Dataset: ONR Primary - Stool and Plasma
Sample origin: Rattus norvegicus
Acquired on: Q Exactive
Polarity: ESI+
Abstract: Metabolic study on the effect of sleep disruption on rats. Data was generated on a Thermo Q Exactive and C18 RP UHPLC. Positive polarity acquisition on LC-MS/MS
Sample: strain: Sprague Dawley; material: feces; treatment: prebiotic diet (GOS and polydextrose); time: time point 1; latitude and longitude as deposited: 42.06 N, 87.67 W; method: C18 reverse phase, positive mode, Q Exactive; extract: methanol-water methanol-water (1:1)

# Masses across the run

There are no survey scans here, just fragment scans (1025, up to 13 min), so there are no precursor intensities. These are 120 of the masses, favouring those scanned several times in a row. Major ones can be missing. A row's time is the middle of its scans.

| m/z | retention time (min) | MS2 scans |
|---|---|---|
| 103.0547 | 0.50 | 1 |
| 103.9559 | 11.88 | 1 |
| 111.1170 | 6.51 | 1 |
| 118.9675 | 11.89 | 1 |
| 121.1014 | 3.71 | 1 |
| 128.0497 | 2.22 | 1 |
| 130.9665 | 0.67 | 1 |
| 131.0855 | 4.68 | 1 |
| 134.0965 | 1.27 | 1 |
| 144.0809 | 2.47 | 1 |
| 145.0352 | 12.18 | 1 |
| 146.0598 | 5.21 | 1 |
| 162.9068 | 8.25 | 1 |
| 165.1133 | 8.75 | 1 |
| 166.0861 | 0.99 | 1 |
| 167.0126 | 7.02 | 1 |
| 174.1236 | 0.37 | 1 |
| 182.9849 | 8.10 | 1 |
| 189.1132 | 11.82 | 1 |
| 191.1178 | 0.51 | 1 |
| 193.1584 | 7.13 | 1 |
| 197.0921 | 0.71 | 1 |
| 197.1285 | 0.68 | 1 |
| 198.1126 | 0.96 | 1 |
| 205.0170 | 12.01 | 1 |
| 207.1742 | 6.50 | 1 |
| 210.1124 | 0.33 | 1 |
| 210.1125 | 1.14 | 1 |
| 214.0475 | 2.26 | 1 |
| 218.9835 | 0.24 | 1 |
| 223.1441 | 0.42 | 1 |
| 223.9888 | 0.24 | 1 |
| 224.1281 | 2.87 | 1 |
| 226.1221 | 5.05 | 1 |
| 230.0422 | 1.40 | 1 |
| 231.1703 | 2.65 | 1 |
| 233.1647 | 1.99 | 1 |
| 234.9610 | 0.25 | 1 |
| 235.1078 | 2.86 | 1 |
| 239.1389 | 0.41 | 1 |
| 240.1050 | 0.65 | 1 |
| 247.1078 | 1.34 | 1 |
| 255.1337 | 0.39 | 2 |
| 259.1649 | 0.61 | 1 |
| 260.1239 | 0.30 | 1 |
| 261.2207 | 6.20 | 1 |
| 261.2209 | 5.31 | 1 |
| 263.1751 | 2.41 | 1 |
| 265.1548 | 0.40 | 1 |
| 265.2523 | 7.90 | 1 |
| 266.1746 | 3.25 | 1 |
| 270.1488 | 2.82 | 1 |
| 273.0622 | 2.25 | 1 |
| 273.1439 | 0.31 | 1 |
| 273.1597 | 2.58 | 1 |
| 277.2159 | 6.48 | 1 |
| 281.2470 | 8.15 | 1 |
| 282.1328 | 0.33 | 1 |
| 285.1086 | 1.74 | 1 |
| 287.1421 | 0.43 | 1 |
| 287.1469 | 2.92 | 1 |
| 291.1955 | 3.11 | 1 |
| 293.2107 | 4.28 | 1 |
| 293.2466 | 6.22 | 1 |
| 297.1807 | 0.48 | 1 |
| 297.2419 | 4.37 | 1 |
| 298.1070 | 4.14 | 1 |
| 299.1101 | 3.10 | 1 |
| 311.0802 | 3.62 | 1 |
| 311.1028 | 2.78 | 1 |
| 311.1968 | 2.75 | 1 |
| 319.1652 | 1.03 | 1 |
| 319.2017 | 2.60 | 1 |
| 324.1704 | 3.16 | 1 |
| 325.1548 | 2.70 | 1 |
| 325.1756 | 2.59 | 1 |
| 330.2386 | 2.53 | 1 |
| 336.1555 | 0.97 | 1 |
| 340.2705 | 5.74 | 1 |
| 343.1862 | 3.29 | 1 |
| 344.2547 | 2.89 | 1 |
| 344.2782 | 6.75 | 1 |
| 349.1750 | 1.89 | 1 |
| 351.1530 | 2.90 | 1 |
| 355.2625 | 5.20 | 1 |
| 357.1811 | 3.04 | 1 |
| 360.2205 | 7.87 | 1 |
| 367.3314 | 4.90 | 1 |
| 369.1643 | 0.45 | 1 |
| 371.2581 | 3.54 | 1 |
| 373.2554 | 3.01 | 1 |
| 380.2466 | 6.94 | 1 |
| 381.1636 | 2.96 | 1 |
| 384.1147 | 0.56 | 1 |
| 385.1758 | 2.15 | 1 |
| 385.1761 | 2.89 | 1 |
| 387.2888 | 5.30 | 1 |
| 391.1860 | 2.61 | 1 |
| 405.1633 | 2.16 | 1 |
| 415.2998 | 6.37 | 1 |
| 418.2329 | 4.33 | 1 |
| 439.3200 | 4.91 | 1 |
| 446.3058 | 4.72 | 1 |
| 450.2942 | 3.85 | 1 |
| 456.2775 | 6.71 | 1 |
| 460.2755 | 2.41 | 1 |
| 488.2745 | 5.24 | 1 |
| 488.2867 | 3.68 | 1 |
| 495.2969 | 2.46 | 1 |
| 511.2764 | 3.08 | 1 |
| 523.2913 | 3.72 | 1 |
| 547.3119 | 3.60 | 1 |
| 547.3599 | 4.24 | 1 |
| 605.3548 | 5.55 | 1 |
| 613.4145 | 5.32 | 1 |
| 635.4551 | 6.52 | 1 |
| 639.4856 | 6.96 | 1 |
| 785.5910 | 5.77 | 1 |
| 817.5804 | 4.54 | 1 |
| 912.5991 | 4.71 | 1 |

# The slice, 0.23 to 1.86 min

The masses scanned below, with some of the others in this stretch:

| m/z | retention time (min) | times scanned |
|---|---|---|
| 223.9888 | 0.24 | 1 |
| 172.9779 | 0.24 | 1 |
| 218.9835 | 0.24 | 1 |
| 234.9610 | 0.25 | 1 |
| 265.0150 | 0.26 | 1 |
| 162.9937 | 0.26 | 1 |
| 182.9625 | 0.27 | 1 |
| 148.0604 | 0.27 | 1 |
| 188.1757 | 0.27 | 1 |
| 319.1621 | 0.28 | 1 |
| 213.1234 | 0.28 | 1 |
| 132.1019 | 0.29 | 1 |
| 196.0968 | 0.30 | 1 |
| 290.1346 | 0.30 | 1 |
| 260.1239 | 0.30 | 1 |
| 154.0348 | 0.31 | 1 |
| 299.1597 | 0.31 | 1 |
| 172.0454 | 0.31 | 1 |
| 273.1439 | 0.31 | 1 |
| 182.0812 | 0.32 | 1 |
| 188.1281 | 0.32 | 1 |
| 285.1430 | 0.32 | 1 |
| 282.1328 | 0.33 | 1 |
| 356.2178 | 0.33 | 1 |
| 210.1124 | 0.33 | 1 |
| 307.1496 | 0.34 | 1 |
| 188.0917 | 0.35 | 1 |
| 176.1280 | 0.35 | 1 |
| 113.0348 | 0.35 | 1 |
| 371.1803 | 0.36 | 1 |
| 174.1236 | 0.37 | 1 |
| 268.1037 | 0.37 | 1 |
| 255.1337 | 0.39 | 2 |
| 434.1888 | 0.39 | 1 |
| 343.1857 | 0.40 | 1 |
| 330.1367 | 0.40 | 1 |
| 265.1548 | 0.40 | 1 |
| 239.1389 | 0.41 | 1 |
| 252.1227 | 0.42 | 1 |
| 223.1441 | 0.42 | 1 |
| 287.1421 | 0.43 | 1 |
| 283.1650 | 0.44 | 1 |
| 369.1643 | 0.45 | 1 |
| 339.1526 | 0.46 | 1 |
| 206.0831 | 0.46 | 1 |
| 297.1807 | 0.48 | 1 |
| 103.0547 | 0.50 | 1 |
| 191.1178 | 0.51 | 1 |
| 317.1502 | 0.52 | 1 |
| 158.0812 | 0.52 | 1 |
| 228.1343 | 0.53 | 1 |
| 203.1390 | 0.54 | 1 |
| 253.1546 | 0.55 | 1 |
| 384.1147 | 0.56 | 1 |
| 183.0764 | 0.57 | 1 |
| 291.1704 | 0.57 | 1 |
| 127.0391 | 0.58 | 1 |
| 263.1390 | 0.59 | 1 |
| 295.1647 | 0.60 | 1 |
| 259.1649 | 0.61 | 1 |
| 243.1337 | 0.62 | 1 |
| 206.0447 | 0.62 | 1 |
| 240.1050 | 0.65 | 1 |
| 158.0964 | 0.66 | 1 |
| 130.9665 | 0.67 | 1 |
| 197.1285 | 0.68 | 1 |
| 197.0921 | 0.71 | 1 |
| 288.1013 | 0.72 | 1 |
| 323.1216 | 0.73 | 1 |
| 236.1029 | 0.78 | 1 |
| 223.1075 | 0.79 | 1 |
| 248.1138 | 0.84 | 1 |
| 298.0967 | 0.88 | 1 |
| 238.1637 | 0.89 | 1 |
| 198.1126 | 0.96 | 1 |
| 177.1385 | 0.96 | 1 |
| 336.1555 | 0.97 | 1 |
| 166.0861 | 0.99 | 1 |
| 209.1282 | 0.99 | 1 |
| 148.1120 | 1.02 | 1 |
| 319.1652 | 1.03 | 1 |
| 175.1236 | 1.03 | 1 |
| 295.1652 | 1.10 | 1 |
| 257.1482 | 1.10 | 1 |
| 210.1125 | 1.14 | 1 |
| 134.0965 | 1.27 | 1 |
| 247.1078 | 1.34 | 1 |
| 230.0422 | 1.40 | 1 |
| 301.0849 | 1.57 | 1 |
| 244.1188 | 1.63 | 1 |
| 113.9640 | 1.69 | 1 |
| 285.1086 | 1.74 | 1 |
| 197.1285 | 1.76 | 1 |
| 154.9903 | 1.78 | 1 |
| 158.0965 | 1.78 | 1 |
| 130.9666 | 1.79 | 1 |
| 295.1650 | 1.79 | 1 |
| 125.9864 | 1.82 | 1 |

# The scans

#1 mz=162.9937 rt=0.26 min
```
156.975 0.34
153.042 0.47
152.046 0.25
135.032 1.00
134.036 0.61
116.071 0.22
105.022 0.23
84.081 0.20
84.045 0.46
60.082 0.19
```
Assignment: No confident formula. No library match.

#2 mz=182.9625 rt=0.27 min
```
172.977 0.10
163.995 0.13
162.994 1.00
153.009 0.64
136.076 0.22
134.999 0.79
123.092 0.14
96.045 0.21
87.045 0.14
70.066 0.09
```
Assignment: No confident formula. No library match.

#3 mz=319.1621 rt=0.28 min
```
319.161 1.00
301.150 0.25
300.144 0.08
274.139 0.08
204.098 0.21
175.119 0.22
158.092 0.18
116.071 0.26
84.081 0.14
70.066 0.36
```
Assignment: Ion C12H23N4O6+, likely [M+H]+ of C12H22N4O6; structure open. Estimated probability 0.85. Class: Carboxylic acids and derivatives.
Chance of each structure for C12H22N4O6 [M+H]+: Imidazolone A, NC(CCCN=C1NC(=O)C(CC(O)C(O)CO)N1)C(=O)O, p=32% | NC1=NC(CC(O)C(O)CO)C(=O)N1CCCC(N)C(=O)O, p=9% | N=C1NC(=O)C(CC(O)C(O)CO)N1CCCC(N)C(=O)O, p=7% | CC1(O)NC(=NCCCC(N)C(=O)O)NC(C)(C(=O)O)C1O, p=4% | none of these, p=48%
Peaks: 319.161 precursor | 301.150 C12H21N4O5+ (H2O lost) | 300.144 C12H20N4O5+• | 274.139 C11H20N3O5+ (CH3NO lost) | 204.098 C7H14N3O4+ | 175.119 C6H15N4O2+ | 158.092 C6H12N3O2+ | 116.071 C5H10NO2+ | 84.081 C5H10N+ | 70.066 C4H8N+

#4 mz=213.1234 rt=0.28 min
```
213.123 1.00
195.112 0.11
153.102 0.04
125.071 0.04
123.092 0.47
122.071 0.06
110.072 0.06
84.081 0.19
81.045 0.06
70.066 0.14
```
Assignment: The ion is C10H17N2O3+. Estimated probability 0.99.
Chance of each structure for C10H16N2O3 [M+H]+: Pro-Pro, O=C(O)C1CCCN1C(=O)C1CCCN1, p=35% | none of these, p=65%
Peaks: 213.123 precursor | 153.102 C8H13N2O+ (C2H4O2 lost) | 125.071 C6H9N2O+ (C4H8O2 lost) | 123.092 C7H11N2+ (C3H6O3 lost) | 84.081 C5H10N+ | 81.045 C4H5N2+ | 70.066 C4H8N+

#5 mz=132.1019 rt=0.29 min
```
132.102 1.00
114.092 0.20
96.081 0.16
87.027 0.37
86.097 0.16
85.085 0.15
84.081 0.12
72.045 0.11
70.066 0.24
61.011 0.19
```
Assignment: Ion C6H14NO2+, likely [M+H]+ of C6H13NO2; structure open. Estimated probability 0.83.
Peaks: 132.102 precursor | 114.092 C6H12NO+ (H2O lost) | 96.081 C6H10N+ (2 H2O lost) | 86.097 C5H12N+ (CH2O2 lost) | 84.081 C5H10N+ (CH4O2 lost) | 72.045 C3H6NO+ (C3H8O lost) | 70.066 C4H8N+ (C2H6O2 lost)

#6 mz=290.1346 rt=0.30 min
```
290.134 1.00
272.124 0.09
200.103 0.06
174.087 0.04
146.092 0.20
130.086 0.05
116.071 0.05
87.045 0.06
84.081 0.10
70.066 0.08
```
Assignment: Ion formula probably C11H20N3O6+. This scan alone may not settle the call. Estimated probability 0.88.
Peaks: 290.134 precursor | 272.124 C11H18N3O5+ (H2O lost) | 200.103 C8H14N3O3+ (C3H6O3 lost) | 174.087 C6H12N3O3+ | 146.092 C5H12N3O2+ | 130.086 C6H12NO2+ | 116.071 C5H10NO2+ | 87.045 C4H7O2+ | 84.081 C5H10N+ | 70.066 C4H8N+

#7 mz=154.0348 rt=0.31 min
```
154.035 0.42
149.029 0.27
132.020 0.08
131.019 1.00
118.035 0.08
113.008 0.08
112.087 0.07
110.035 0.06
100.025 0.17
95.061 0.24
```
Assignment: Fragments with one fitting formula: 110.035 C4H4N3O+. No confident formula. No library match.

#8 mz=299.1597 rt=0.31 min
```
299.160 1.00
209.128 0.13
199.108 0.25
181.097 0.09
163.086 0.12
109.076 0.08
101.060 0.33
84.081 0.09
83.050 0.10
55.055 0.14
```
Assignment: Fragments with one fitting formula: 109.076 C6H9N2+, 101.060 C5H9O2+, 84.081 C5H10N+, 83.050 C5H7O+. No confident formula. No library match.

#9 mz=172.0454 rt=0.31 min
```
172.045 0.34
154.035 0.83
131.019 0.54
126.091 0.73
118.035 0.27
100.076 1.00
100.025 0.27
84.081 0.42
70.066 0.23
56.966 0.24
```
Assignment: Neutral losses: H2O to 154.035. No confident formula. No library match.

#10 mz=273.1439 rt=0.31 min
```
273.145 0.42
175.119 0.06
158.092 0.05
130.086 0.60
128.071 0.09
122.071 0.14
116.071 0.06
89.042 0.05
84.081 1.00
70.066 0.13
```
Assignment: The ion is C12H21N2O5+. Estimated probability 0.92. Class: Carboxylic acids and derivatives.
Peaks: 273.145 precursor | 130.086 C6H12NO2+ | 128.071 C6H10NO2+ | 116.071 C5H10NO2+ | 84.081 C5H10N+ | 70.066 C4H8N+

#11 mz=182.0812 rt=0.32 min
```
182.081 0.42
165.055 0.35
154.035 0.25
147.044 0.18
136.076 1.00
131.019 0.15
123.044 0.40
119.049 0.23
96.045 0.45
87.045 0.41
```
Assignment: The ion is C9H12NO3+. Estimated probability 1.00. Class: Carboxylic acids and derivatives.
Peaks: 182.081 precursor | 165.055 C9H9O3+ (NH3 lost) | 147.044 C9H7O2+ (H2O + NH3 lost) | 136.076 C8H10NO+ (CH2O2 lost) | 123.044 C7H7O2+ (C2H5NO lost) | 119.049 C8H7O+ (CH5NO2 lost) | 96.045 C5H6NO+ (C4H6O2 lost) | 87.045 C4H7O2+ (C5H5NO lost)

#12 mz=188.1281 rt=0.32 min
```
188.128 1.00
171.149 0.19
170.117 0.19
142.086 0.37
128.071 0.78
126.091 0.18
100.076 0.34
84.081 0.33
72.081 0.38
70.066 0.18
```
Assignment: Ion C9H18NO3+, likely [M+H]+ of C9H17NO3; structure open. Estimated probability 0.81.
Peaks: 188.128 precursor | 170.117 C9H16NO2+ (H2O lost) | 142.086 C7H12NO2+ (C2H6O lost) | 128.071 C6H10NO2+ (C3H8O lost) | 126.091 C7H12NO+ (C2H6O2 lost) | 100.076 C5H10NO+ (C4H8O2 lost) | 84.081 C5H10N+ | 72.081 C4H10N+ | 70.066 C4H8N+

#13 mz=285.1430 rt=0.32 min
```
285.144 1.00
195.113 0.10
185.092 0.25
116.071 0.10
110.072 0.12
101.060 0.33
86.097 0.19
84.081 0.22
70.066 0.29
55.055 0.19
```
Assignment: Ion formula probably C13H21N2O5+. Estimated probability 0.73.
Peaks: 285.144 precursor | 195.113 C10H15N2O2+ (C3H6O3 lost) | 185.092 C8H13N2O3+ | 116.071 C5H10NO2+ | 101.060 C5H9O2+ | 86.097 C5H12N+ | 84.081 C5H10N+ | 70.066 C4H8N+ | 55.055 C4H7+

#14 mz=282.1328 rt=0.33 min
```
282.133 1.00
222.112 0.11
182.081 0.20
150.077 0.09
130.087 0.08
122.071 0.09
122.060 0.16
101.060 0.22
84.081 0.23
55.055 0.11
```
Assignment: Ion formula probably C14H20NO5+. This scan alone may not settle the call. Estimated probability 0.69.
Peaks: 282.133 precursor | 222.112 C12H16NO3+ (C2H4O2 lost) | 182.081 C9H12NO3+ | 150.077 C5H12NO4+ | 130.087 C6H12NO2+ | 122.060 C7H8NO+ | 101.060 C5H9O2+ | 84.081 C5H10N+ | 55.055 C4H7+

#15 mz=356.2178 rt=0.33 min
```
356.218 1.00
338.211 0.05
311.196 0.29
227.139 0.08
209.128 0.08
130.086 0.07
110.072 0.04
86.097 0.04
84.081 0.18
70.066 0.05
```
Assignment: Ion C17H30N3O5+, likely [M+H]+ of C17H29N3O5; structure open. Estimated probability 0.78. Class: Carboxylic acids and derivatives.
Chance of each structure for C17H29N3O5 [M+H]+: NC(CCCCN=C1CNCC(CC=CCC(=O)O)C1CO)C(=O)O (in silico), p=15% | none of these, p=85%
Peaks: 356.218 precursor | 311.196 C16H27N2O4+ (CH3NO lost) | 227.139 C11H19N2O3+ | 209.128 C11H17N2O2+ | 130.086 C6H12NO2+ | 110.072 C5H8N3+ | 86.097 C5H12N+ | 84.081 C5H10N+ | 70.066 C4H8N+

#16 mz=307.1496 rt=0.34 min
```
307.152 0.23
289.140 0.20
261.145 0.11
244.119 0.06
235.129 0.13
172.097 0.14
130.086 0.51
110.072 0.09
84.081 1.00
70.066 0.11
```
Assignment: Ion C12H23N2O7+, likely [M+H]+ of C12H22N2O7; structure open. Estimated probability 0.98. Class: Carboxylic acids and derivatives.
Peaks: 307.152 precursor | 289.140 C12H21N2O6+ (H2O lost) | 261.145 C11H21N2O5+ (CH2O2 lost) | 244.119 C11H18NO5+ (CH5NO2 lost) | 235.129 C9H19N2O5+ (C3H4O2 lost) | 172.097 C8H14NO3+ | 130.086 C6H12NO2+ | 84.081 C5H10N+ | 70.066 C4H8N+

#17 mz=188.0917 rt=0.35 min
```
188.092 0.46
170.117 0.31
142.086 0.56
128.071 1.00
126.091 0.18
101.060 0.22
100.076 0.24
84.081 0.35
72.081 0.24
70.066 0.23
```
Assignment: Ion C8H14NO4+, likely [M+H]+ of C8H13NO4; structure open. Estimated probability 0.86.
Peaks: 188.092 precursor | 142.086 C7H12NO2+ (CH2O2 lost) | 128.071 C6H10NO2+ (C2H4O2 lost) | 126.091 C7H12NO+ (CH2O3 lost) | 101.060 C5H9O2+ (C3H5NO2 lost) | 100.076 C5H10NO+ (C3H4O3 lost) | 84.081 C5H10N+ | 72.081 C4H10N+ | 70.066 C4H8N+

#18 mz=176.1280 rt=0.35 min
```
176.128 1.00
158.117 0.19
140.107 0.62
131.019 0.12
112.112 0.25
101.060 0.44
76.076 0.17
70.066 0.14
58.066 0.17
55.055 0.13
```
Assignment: Tentatively 5-(2-hydroxypropylamino)pentanoic acid, CC(O)CNCCCCC(=O)O (C8H17NO3, [M+H]+). Estimated probability 0.62.
Chance of each structure for C8H17NO3 [M+H]+: 5-(2-hydroxypropylamino)pentanoic acid, CC(O)CNCCCCC(=O)O, p=62% | 5-(3-hydroxypropylamino)pentanoic acid, O=C(O)CCCCNCCCO, p=9% | none of these, p=29%
Peaks: 176.128 precursor | 158.117 C8H16NO2+ (H2O lost) | 140.107 C8H14NO+ (2 H2O lost) | 112.112 C7H14N+ (CH2O2 + H2O lost) | 101.060 C5H9O2+ (C3H9NO lost) | 76.076 C3H10NO+ | 70.066 C4H8N+ | 58.066 C3H8N+ | 55.055 C4H7+

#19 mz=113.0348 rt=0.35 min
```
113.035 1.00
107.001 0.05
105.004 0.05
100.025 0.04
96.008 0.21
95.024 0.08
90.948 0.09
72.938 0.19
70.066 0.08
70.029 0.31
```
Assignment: [M+H]+ of C4H4N2O2, probably Uracil, O=c1cc[nH]c(=O)[nH]1. Estimated probability 0.77.
Chance of each structure for C4H4N2O2 [M+H]+: Uracil, O=c1cc[nH]c(=O)[nH]1, p=77% | none of these, p=23%
Peaks: 113.035 precursor | 96.008 C4H2NO2+ (NH3 lost) | 95.024 C4H3N2O+ (H2O lost) | 70.029 C3H4NO+ (HNCO lost)

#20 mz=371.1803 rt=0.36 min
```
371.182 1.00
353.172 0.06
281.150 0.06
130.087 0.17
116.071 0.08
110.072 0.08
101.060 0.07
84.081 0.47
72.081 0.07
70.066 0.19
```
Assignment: Formula only (level 4): C17H26N2O7, [M+H]+.
Peaks: 371.182 precursor | 353.172 C17H25N2O6+ (H2O lost) | 281.150 C14H21N2O4+ (C3H6O3 lost) | 130.087 C6H12NO2+ | 116.071 C5H10NO2+ | 101.060 C5H9O2+ | 84.081 C5H10N+ | 72.081 C4H10N+ | 70.066 C4H8N+

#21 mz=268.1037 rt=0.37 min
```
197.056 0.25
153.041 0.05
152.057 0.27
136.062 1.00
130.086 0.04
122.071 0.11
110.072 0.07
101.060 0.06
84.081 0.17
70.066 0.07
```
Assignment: Tentatively Adenosine, Nc1ncnc2c1ncn2C1OC(CO)C(O)C1O (C10H13N5O4, [M+H]+). Estimated probability 0.69. Class: Purine nucleosides.
Chance of each structure for C10H13N5O4 [M+H]+: Adenosine, Nc1ncnc2c1ncn2C1OC(CO)C(O)C1O, p=69% | none of these, p=31%
Peaks: 197.056 C8H9N2O4+ (C2H5N3 lost) | 153.041 C5H5N4O2+ | 152.057 C5H6N5O+ | 136.062 C5H6N5+ | 130.086 C6H12NO2+ | 122.071 C6H8N3+ | 110.072 C5H8N3+ | 101.060 C5H9O2+ | 84.081 C5H10N+ | 70.066 C4H8N+

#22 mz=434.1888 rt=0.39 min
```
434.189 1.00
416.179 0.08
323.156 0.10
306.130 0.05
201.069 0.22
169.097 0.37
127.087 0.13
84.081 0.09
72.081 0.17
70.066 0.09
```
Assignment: Ion C17H32N5O4S2+, likely [M+H]+ of C17H31N5O4S2; structure open. Estimated probability 0.87. Class: Carboxylic acids and derivatives.
Peaks: 434.189 precursor | 416.179 C17H30N5O3S2+ (H2O lost) | 323.156 C12H27N4O2S2+ | 306.130 C12H24N3O2S2+ | 201.069 C8H13N2O2S+ | 169.097 C8H13N2O2+ | 127.087 C6H11N2O+ | 84.081 C5H10N+ | 72.081 C4H10N+ | 70.066 C4H8N+

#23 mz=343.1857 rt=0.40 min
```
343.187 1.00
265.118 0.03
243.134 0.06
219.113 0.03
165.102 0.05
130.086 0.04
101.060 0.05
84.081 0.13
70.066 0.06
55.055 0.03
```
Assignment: Ion formula probably C16H27N2O6+. This ion alone may not settle the call. Estimated probability 0.59.
Peaks: 343.187 precursor | 265.118 C13H17N2O4+ | 243.134 C11H19N2O4+ | 165.102 C9H13N2O+ | 130.086 C6H12NO2+ | 101.060 C5H9O2+ | 84.081 C5H10N+ | 70.066 C4H8N+ | 55.055 C4H7+

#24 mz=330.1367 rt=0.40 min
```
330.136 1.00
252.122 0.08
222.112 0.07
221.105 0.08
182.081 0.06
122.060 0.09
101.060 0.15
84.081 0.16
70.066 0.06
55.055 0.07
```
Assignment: Fragments with one fitting formula: 122.060 C7H8NO+, 101.060 C5H9O2+, 84.081 C5H10N+, 70.066 C4H8N+. Ranked ion formulas (unconfirmed): C15H24NO5S+, score 0.22. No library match.

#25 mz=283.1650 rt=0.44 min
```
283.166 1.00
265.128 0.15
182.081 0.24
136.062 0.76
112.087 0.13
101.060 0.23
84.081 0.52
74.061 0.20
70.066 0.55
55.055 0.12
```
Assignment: Fragments with one fitting formula: 136.062 C5H6N5+, 112.087 C5H10N3+, 101.060 C5H9O2+, 84.081 C5H10N+, 74.061 C3H8NO+, 70.066 C4H8N+. No confident formula. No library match.

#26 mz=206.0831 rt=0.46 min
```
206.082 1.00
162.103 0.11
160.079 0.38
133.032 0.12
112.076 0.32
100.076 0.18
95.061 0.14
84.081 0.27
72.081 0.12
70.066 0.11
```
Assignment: Neutral losses: CH2O2 to 160.079. Fragments with one fitting formula: 112.076 C6H10NO+, 100.076 C5H10NO+, 84.081 C5H10N+, 70.066 C4H8N+. No confident formula. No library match.

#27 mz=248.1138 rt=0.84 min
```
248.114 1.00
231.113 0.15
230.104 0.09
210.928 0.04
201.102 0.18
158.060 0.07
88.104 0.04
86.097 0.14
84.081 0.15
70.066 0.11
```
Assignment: Neutral losses: H2O to 230.104. Fragments with one fitting formula: 86.097 C5H12N+, 84.081 C5H10N+, 70.066 C4H8N+. No confident formula. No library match.

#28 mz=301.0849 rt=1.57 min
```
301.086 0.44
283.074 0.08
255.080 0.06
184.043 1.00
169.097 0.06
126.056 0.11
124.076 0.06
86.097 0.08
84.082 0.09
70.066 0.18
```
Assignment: Ion formula probably C12H17N2O5S+. Estimated probability 0.79.
Peaks: 301.086 precursor | 283.074 C12H15N2O4S+ (H2O lost) | 255.080 C11H15N2O3S+ (CH2O2 lost) | 184.043 C8H10NO2S+ | 169.097 C8H13N2O2+ | 126.056 C6H8NO2+ | 124.076 C7H10NO+ | 86.097 C5H12N+ | 84.082 C5H10N+ | 70.066 C4H8N+

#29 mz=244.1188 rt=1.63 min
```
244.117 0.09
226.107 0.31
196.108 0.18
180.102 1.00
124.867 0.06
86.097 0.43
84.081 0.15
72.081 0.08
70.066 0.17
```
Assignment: Ion C11H18NO5+, likely [M+H]+ of C11H17NO5; structure open. Estimated probability 0.78.
Peaks: 244.117 precursor | 180.102 C10H14NO2+ (CH2O2 + H2O lost) | 86.097 C5H12N+ | 84.081 C5H10N+ | 72.081 C4H10N+ | 70.066 C4H8N+

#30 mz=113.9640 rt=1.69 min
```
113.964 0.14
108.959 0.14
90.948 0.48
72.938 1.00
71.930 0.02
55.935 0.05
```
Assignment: Likely iron adduct ion: FeC2H4NO+. Estimated probability 0.97.

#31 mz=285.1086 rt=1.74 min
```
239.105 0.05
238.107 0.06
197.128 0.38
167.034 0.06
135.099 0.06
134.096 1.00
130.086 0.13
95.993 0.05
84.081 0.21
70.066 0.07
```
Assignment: Fragments with one fitting formula: 130.086 C6H12NO2+, 84.081 C5H10N+. Ranked ion formulas (unconfirmed): C12H17N2O6+, score 0.47. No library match.

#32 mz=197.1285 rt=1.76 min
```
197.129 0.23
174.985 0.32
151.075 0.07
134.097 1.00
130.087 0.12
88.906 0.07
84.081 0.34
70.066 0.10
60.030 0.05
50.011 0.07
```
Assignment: Tentatively alpha-Amino-1H-pyrrole-1-hexanoic acid, NC(CCCCn1cccc1)C(=O)O (C10H16N2O2, [M+H]+). Estimated probability 0.53.
Chance of each structure for C10H16N2O2 [M+H]+: alpha-Amino-1H-pyrrole-1-hexanoic acid, NC(CCCCn1cccc1)C(=O)O, p=53% | Amyclenomycin, NC1C=CC(CCC(N)C(=O)O)C=C1, p=4% | none of these, p=43%
Peaks: 197.129 precursor | 151.075 C9H11O2+ (CH6N2 lost) | 134.097 C9H12N+ (CH5NO2 lost) | 130.087 C6H12NO2+ (C4H5N lost) | 84.081 C5H10N+ | 70.066 C4H8N+

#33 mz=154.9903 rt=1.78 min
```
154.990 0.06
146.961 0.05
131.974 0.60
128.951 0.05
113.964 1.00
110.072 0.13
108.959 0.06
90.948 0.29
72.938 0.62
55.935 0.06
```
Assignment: Likely inorganic or metal-containing ion. Estimated probability 0.80.

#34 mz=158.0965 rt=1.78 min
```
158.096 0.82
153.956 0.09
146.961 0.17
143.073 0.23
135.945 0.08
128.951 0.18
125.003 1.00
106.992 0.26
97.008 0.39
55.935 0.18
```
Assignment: The ion is C11H12N+. May be an in-source fragment. Much of the strong signal is not assigned to this ion.

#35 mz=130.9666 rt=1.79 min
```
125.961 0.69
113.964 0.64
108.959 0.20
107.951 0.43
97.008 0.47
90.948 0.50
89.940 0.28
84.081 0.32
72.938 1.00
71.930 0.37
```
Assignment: Likely inorganic or metal-containing ion. Estimated probability 0.80.

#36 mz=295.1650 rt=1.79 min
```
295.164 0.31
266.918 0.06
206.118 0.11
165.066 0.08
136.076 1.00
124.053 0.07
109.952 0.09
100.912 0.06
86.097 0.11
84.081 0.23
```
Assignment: [M+H]+ of C15H22N2O4; probably H-Tyr-Ile-OH, CCC(C)C(NC(=O)C(N)Cc1ccc(O)cc1)C(=O)O or a near isomer. Estimated probability 0.88. Class: Carboxylic acids and derivatives.
Chance of each structure for C15H22N2O4 [M+H]+: H-Tyr-Ile-OH, CCC(C)C(NC(=O)C(N)Cc1ccc(O)cc1)C(=O)O, p=11% | H-Tyr-Leu-OH, CC(C)CC(NC(=O)C(N)Cc1ccc(O)cc1)C(=O)O, p=9% | none of these, p=80%
Peaks: 295.164 precursor | 206.118 C12H16NO2+ (C3H7NO2 lost) | 165.066 C8H9N2O2+ | 136.076 C8H10NO+ | 86.097 C5H12N+ | 84.081 C5H10N+

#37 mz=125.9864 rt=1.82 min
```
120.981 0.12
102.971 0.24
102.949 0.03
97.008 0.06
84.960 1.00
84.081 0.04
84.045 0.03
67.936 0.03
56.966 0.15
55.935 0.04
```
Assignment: Likely calcium adduct ion: CaC3H4NO2+. Estimated probability 0.65.

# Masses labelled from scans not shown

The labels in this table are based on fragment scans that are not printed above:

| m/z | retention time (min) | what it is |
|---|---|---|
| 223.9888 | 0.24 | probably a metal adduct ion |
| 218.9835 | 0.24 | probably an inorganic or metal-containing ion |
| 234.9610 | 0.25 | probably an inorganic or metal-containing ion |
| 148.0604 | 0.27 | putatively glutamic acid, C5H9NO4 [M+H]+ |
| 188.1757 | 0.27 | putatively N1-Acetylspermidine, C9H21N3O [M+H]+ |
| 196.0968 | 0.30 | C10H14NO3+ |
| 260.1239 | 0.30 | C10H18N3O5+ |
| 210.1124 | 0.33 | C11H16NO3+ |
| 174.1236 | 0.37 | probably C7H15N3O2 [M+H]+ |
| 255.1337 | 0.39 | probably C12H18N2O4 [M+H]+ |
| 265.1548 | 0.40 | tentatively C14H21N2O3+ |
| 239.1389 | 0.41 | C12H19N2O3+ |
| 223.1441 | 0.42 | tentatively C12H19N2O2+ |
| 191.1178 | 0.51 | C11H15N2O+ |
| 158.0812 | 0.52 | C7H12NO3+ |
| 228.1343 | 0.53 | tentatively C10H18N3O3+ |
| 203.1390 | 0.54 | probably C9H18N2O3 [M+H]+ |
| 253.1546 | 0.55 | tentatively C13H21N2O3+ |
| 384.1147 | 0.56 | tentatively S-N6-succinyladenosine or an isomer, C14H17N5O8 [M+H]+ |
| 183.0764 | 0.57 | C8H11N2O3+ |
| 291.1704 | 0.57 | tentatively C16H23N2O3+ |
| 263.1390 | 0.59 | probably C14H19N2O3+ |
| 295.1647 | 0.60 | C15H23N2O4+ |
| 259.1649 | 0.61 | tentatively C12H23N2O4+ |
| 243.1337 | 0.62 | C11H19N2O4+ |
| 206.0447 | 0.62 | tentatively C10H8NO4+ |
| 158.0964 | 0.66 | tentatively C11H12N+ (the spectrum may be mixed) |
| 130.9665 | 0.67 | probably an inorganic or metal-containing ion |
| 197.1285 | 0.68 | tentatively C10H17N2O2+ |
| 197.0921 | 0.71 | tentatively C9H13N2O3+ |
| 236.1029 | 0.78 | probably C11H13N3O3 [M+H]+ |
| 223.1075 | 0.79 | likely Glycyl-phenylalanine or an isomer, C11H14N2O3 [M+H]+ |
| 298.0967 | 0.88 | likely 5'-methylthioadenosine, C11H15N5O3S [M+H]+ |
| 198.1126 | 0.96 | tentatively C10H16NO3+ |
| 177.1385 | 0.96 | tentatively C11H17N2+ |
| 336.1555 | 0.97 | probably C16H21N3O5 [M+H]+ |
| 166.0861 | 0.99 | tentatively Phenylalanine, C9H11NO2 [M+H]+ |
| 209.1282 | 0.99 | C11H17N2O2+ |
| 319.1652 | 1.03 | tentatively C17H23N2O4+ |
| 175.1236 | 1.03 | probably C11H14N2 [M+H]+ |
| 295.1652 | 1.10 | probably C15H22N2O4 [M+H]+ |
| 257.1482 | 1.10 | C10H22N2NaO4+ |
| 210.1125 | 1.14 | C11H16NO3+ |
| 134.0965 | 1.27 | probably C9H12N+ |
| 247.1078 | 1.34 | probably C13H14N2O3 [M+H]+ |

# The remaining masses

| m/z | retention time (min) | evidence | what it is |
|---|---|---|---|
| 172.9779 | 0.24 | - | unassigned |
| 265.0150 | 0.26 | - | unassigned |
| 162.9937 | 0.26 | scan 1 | unassigned |
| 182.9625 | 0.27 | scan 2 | unassigned |
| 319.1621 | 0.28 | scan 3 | probably C12H22N4O6 [M+H]+ |
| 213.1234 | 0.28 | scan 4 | C10H17N2O3+ |
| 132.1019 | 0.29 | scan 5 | probably C6H13NO2 [M+H]+ |
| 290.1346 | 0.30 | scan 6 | tentatively C11H20N3O6+ |
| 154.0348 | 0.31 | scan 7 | unassigned |
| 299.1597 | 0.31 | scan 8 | unassigned |
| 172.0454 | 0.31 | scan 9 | unassigned |
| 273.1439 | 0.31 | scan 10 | C12H21N2O5+ |
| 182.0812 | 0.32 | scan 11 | C9H12NO3+ |
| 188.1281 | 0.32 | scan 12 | probably C9H17NO3 [M+H]+ |
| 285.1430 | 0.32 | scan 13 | tentatively C13H21N2O5+ |
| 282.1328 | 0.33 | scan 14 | tentatively C14H20NO5+ |
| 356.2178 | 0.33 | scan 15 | probably C17H29N3O5 [M+H]+ |
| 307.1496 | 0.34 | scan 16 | probably C12H22N2O7 [M+H]+ |
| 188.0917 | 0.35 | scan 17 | probably C8H13NO4 [M+H]+ |
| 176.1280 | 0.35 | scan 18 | tentatively 5-(2-hydroxypropylamino)pentanoic acid, C8H17NO3 [M+H]+ |
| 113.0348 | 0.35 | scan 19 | likely Uracil, C4H4N2O2 [M+H]+ |
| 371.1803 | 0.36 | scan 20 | probably C17H26N2O7 [M+H]+ |
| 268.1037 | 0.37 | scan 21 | tentatively Adenosine, C10H13N5O4 [M+H]+ |
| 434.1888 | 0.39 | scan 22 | probably C17H31N5O4S2 [M+H]+ |
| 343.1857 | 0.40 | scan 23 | tentatively C16H27N2O6+ |
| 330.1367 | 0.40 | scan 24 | unassigned |
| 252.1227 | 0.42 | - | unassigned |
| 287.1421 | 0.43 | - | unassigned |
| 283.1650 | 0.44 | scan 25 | unassigned |
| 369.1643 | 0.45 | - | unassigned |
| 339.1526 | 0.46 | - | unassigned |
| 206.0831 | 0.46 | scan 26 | unassigned |
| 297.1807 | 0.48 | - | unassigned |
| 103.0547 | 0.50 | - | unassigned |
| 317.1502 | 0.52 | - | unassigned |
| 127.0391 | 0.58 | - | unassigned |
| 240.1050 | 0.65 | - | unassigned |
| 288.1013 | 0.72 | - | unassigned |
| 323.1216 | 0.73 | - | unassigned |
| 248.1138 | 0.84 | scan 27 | unassigned |
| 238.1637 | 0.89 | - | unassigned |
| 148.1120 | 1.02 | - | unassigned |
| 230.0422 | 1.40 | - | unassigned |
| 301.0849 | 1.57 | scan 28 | tentatively C12H17N2O5S+ |
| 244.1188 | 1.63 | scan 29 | probably C11H17NO5 [M+H]+ |
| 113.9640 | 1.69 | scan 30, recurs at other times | probably an iron adduct ion (perhaps background, or a peak's tail) |
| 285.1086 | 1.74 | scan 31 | unassigned |
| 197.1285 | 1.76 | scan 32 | tentatively alpha-Amino-1H-pyrrole-1-hexanoic acid, C10H16N2O2 [M+H]+ |
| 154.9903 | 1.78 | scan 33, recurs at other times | probably an inorganic or metal-containing ion (perhaps background, or a peak's tail) |
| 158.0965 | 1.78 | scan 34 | probably C11H12N+ (the spectrum may be mixed) |
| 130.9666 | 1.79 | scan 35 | probably an inorganic or metal-containing ion |
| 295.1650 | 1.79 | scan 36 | likely H-Tyr-Ile-OH or an isomer, C15H22N2O4 [M+H]+ |
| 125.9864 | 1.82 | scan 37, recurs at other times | probably a calcium adduct ion (perhaps background, or a peak's tail) |